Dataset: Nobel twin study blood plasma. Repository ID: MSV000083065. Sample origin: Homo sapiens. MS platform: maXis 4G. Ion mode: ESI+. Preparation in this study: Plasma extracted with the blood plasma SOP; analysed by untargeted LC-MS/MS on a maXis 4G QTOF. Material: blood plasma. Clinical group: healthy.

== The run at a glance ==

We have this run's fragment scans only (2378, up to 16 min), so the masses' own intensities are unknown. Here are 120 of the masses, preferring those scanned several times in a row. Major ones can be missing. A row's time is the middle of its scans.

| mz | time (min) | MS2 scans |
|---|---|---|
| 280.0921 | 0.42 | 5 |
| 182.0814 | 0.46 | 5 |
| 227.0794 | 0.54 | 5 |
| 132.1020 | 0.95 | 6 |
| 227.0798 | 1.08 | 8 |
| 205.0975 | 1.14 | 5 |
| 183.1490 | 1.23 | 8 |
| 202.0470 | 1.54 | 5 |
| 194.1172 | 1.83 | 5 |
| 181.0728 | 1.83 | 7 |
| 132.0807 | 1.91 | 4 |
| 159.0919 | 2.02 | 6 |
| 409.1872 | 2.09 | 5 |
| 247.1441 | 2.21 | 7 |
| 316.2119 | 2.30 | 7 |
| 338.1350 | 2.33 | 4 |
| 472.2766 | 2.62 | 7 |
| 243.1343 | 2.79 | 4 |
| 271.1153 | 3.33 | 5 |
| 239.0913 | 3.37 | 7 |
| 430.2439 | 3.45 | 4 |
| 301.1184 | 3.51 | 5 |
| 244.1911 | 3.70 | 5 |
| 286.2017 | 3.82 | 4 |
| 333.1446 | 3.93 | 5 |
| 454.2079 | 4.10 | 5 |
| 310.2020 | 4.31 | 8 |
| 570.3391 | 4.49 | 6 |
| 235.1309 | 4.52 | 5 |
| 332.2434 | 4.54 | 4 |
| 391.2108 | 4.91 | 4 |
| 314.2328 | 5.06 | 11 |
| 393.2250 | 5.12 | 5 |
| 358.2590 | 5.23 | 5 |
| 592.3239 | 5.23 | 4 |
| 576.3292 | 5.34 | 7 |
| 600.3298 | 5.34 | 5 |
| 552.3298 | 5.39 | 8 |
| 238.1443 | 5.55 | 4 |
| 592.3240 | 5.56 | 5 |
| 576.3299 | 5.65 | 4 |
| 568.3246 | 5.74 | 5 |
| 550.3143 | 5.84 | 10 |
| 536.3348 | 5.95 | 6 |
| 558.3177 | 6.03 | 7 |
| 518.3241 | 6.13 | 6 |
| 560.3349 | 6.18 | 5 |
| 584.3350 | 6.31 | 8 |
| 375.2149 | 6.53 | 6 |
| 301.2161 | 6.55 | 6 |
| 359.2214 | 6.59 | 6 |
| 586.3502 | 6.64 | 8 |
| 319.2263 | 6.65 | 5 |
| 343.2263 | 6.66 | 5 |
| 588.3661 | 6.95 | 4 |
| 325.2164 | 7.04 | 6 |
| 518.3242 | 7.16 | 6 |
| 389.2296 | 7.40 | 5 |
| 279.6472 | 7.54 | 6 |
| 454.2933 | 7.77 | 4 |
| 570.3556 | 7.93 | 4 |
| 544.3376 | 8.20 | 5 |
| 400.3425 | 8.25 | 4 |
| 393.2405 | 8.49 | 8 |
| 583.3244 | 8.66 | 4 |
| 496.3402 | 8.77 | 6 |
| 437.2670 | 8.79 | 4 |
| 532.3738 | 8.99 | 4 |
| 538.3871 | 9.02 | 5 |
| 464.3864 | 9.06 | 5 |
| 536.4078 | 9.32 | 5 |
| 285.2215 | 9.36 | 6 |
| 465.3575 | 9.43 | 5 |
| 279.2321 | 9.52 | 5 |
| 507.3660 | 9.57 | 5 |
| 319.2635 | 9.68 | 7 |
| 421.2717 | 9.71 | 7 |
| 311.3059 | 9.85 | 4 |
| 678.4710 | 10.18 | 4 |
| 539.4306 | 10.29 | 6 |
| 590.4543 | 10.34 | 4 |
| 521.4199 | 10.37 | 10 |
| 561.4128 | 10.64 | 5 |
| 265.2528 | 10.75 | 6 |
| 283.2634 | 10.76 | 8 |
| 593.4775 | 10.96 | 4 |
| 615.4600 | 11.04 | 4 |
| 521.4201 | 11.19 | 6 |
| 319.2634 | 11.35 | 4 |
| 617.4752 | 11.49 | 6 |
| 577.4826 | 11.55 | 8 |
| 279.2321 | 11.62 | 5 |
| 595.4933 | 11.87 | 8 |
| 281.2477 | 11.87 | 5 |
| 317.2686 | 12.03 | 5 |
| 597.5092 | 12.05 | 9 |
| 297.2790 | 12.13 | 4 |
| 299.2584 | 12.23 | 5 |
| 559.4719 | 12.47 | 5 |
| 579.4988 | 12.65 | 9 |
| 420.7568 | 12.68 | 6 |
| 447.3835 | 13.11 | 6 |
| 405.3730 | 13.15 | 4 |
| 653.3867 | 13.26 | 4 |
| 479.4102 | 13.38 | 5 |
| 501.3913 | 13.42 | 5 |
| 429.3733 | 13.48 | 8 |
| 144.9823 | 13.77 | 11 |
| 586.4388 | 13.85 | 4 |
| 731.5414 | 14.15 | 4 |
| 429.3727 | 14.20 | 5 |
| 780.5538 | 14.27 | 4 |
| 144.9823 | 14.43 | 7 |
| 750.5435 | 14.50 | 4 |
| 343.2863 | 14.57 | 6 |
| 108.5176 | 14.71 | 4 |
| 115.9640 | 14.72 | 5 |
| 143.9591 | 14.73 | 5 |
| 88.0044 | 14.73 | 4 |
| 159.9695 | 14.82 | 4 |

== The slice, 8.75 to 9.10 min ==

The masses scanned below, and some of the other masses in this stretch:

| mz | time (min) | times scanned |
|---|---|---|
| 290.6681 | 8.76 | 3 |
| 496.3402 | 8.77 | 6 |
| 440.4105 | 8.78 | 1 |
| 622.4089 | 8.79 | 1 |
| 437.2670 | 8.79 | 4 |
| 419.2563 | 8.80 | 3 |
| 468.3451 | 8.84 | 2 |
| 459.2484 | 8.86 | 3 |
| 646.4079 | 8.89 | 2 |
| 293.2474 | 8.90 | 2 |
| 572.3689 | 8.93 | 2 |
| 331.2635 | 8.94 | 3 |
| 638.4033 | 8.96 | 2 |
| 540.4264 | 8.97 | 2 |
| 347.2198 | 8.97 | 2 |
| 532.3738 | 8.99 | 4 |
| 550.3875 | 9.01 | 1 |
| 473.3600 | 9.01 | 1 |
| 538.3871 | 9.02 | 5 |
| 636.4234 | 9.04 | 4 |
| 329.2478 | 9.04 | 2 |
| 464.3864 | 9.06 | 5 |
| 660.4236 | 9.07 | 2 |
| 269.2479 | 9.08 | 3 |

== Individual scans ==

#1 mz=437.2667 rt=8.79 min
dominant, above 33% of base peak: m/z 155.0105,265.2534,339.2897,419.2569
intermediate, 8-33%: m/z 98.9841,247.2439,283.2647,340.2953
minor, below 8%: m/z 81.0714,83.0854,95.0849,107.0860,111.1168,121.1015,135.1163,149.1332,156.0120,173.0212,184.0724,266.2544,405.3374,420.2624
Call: Level 3: C21H41O7P | [M+H]+ | LPA 18:1 or isomer. The chain is known only by its carbons and double bonds.
Fragment ions:
  83.0854 C6H11+
  95.0849 C7H11+
  98.9841 H4O4P+
  107.0860 C8H11+
  111.1168 C8H15+
  121.1015 C9H13+
  135.1163 C10H15+
  149.1332 C11H17+
  155.0105 C3H8O5P+
  173.0212 C3H10O6P+
  265.2534 C18H33O+ loss of C3H9O6P
  339.2897 C21H39O3+ loss of H3PO4

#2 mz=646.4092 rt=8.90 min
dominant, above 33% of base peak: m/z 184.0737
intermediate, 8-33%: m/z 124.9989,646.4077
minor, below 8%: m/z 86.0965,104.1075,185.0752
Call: Tentative composition C33H61NO9P+.
Fragment ions:
  86.0965 C5H12N+
  184.0737 C5H15NO4P+
  646.4077 C33H61NO9P+ (precursor)

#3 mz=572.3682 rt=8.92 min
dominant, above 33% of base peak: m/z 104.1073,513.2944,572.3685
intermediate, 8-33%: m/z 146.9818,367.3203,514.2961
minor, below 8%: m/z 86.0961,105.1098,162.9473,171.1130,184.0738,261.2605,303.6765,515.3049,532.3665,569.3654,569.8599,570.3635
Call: C28H56NNaO7P+; most likely C28H56NO7P as [M+Na]+. No structure assigned. (p = 0.95).
Fragment ions:
  86.0961 C5H12N+
  104.1073 C5H14NO+
  146.9818 C2H5NaO4P+
  367.3203 C23H43O3+
  513.2944 C25H47NaO7P+ loss of C3H9N

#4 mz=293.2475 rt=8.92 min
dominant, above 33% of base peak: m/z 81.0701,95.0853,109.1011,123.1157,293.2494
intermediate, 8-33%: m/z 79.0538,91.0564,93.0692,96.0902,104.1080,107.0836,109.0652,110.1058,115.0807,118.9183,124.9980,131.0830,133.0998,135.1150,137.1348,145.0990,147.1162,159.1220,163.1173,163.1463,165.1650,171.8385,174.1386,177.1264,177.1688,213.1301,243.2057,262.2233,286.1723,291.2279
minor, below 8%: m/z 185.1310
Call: The ion is C19H33O2+. A better scan would help confirm this.

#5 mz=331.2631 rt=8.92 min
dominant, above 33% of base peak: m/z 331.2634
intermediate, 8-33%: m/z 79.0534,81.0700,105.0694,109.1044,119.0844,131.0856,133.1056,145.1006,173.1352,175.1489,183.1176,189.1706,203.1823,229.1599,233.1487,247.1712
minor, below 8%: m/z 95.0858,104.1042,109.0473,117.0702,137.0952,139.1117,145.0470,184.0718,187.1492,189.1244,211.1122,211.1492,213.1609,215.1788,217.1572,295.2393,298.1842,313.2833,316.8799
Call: The ion is C22H35O2+.

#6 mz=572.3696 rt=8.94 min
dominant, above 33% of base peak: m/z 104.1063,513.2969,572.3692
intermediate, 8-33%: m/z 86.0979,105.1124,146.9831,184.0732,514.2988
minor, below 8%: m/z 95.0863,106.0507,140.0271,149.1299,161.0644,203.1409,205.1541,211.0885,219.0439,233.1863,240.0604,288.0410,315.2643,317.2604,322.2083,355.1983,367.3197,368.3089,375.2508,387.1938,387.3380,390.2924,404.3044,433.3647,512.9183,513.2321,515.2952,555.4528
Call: C28H56NNaO7P+; most likely C28H56NO7P as [M+Na]+. No structure assigned. (p = 0.79).
Fragment ions:
  95.0863 C7H11+
  104.1063 C5H14NO+
  106.0507 C3H8NO3+
  203.1409 C12H20NaO+
  240.0604 C5H16NNaO6P+
  433.3647 C26H50NaO3+ loss of C2H6NO4P
  513.2969 C25H47NaO7P+ loss of C3H9N
  572.3692 C28H56NNaO7P+ (precursor)

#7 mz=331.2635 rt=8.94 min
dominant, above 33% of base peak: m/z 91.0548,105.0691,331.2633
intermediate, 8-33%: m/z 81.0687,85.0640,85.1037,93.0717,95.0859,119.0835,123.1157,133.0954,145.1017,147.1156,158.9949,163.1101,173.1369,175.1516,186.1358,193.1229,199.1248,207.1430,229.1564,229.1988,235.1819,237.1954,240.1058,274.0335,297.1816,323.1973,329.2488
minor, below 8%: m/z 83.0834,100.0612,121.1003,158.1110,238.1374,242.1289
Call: The ion is C22H35O2+.

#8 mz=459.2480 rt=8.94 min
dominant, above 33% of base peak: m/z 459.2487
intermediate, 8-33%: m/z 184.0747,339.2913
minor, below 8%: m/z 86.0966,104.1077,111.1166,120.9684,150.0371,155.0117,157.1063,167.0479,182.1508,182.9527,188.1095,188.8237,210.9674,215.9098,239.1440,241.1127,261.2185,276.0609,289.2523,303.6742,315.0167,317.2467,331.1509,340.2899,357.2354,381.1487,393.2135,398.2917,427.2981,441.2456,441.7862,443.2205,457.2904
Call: Comes out with scan 1, and the two masses fit one molecule, C21H41O7P, as [M+H]+ there and [M+Na]+ here. From this scan alone: Low-mass fragments fit 111.1166 C8H15+, 86.0966 C5H12N+.

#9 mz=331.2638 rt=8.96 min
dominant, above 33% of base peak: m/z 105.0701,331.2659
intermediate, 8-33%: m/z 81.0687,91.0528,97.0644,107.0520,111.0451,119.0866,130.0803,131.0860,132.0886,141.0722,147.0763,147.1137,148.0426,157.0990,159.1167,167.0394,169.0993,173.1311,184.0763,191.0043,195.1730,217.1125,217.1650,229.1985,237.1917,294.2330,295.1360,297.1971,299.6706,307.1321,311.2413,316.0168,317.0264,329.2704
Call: Low-mass fragments fit 159.1167 C12H15+, 131.0860 C10H11+, 105.0701 C8H9+, 97.0644 C6H9O+.

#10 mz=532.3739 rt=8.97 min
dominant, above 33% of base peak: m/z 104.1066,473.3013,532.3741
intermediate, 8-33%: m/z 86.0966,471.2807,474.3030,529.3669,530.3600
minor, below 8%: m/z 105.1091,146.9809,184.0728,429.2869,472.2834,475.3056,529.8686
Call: Tentatively the lipid LPC O-18:0 (C26H56NO6P, [M+Na]+). (p = 0.65).
Fragment ions:
  86.0966 C5H12N+
  104.1066 C5H14NO+
  146.9809 C2H5NaO4P+
  473.3013 C23H47NaO6P+ loss of C3H9N
  532.3741 C26H56NNaO6P+ (precursor)

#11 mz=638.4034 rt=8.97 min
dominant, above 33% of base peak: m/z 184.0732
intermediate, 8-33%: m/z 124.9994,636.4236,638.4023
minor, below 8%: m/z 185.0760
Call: Tentatively the lipid PC 23:1;O2 (C31H60NO10P, [M+H]+). (p = 0.85).
Fragment ions:
  124.9994 C2H6O4P+
  184.0732 C5H15NO4P+
  638.4023 C31H61NO10P+ (precursor)

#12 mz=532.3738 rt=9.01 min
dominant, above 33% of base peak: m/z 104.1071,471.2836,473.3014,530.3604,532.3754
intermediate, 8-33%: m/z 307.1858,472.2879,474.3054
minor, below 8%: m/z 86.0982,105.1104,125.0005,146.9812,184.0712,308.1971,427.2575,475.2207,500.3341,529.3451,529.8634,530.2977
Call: The ion is C26H56NNaO6P+.

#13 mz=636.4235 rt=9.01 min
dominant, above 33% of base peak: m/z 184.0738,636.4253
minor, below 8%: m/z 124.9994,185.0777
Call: C32H63NO9P+; most likely C32H62NO9P as [M+H]+. No structure assigned. (p = 0.85).
Fragment ions:
  124.9994 C2H6O4P+
  184.0738 C5H15NO4P+
  636.4253 C32H63NO9P+ (precursor)

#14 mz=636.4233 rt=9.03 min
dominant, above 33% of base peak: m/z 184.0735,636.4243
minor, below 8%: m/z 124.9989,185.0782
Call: C32H63NO9P+; most likely C32H62NO9P as [M+H]+. No structure assigned. (p = 0.84).
Fragment ions:
  184.0735 C5H15NO4P+
  636.4243 C32H63NO9P+ (precursor)

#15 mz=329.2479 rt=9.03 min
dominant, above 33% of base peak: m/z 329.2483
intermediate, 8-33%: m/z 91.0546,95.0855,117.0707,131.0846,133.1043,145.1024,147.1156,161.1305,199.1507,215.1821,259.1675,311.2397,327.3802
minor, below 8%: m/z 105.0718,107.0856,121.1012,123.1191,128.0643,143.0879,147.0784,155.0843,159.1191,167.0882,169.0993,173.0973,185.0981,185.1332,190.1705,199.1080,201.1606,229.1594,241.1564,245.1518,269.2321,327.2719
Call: The ion is C22H33O2+.

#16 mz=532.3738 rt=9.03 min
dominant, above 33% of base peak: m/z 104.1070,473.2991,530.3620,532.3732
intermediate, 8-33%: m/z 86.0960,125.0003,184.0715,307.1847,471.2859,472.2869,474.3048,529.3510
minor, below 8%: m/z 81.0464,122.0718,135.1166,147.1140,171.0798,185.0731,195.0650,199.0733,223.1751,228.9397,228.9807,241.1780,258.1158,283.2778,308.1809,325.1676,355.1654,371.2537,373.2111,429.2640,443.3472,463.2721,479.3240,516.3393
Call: The ion is C26H56NNaO6P+.

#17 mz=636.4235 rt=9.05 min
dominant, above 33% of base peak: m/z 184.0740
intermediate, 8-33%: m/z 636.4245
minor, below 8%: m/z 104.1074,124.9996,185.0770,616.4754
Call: C32H63NO9P+; most likely C32H62NO9P as [M+H]+. No structure assigned. (p = 0.83).
Fragment ions:
  104.1074 C5H14NO+
  124.9996 C2H6O4P+
  184.0740 C5H15NO4P+
  636.4245 C32H63NO9P+ (precursor)

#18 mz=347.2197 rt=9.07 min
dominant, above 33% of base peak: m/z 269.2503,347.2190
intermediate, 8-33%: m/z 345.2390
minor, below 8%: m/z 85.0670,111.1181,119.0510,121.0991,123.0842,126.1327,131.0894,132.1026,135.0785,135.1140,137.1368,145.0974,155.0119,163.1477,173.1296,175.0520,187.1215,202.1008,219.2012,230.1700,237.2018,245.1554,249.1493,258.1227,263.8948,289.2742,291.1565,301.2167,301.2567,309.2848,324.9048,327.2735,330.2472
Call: Neutral losses: C4H8 to 291.1565. Low-mass fragments fit 145.0974 C6H13N2O2+.

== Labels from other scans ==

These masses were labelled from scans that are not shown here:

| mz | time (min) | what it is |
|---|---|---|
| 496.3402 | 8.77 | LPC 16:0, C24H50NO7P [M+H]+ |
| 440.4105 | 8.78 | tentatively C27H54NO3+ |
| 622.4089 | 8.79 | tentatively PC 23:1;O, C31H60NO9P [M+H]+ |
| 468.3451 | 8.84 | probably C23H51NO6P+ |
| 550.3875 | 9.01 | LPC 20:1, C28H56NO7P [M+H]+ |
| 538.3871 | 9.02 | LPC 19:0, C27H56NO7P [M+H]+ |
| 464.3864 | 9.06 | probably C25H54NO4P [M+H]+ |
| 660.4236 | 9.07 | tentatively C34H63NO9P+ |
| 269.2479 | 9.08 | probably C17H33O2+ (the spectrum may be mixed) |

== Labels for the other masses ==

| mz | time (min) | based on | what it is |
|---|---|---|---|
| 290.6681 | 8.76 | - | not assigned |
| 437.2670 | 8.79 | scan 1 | tentatively LPA 18:1 or an isomer, C21H41O7P [M+H]+ |
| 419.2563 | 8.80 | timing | probably [M+H-H2O]+ of the molecule that gives 437.2670 (tentatively LPA 18:1 or an isomer) |
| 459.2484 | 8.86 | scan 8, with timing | probably [M+Na]+ of the molecule that gives 437.2670 (tentatively LPA 18:1 or an isomer) |
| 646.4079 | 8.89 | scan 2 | tentatively C33H61NO9P+ |
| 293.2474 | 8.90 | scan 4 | probably C19H33O2+ |
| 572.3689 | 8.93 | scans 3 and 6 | probably C28H56NO7P [M+Na]+ |
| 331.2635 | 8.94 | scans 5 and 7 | probably C22H35O2+ |
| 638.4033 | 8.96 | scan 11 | tentatively PC 23:1;O2, C31H60NO10P [M+H]+ |
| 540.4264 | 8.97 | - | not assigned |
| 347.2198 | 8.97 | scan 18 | not assigned |
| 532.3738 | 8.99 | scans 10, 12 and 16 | tentatively LPC O-18:0, C26H56NO6P [M+Na]+ |
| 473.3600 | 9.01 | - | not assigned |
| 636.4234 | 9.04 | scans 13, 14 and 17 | probably C32H62NO9P [M+H]+ |
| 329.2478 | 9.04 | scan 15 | probably C22H33O2+ |

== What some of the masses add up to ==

- At 8.79 min, 3 masses probably come from one molecule, tentatively LPA 18:1 or an isomer (C21H41O7P): 437.2670 [M+H]+, 459.2484 [M+Na]+ and 419.2563 [M+H-H2O]+.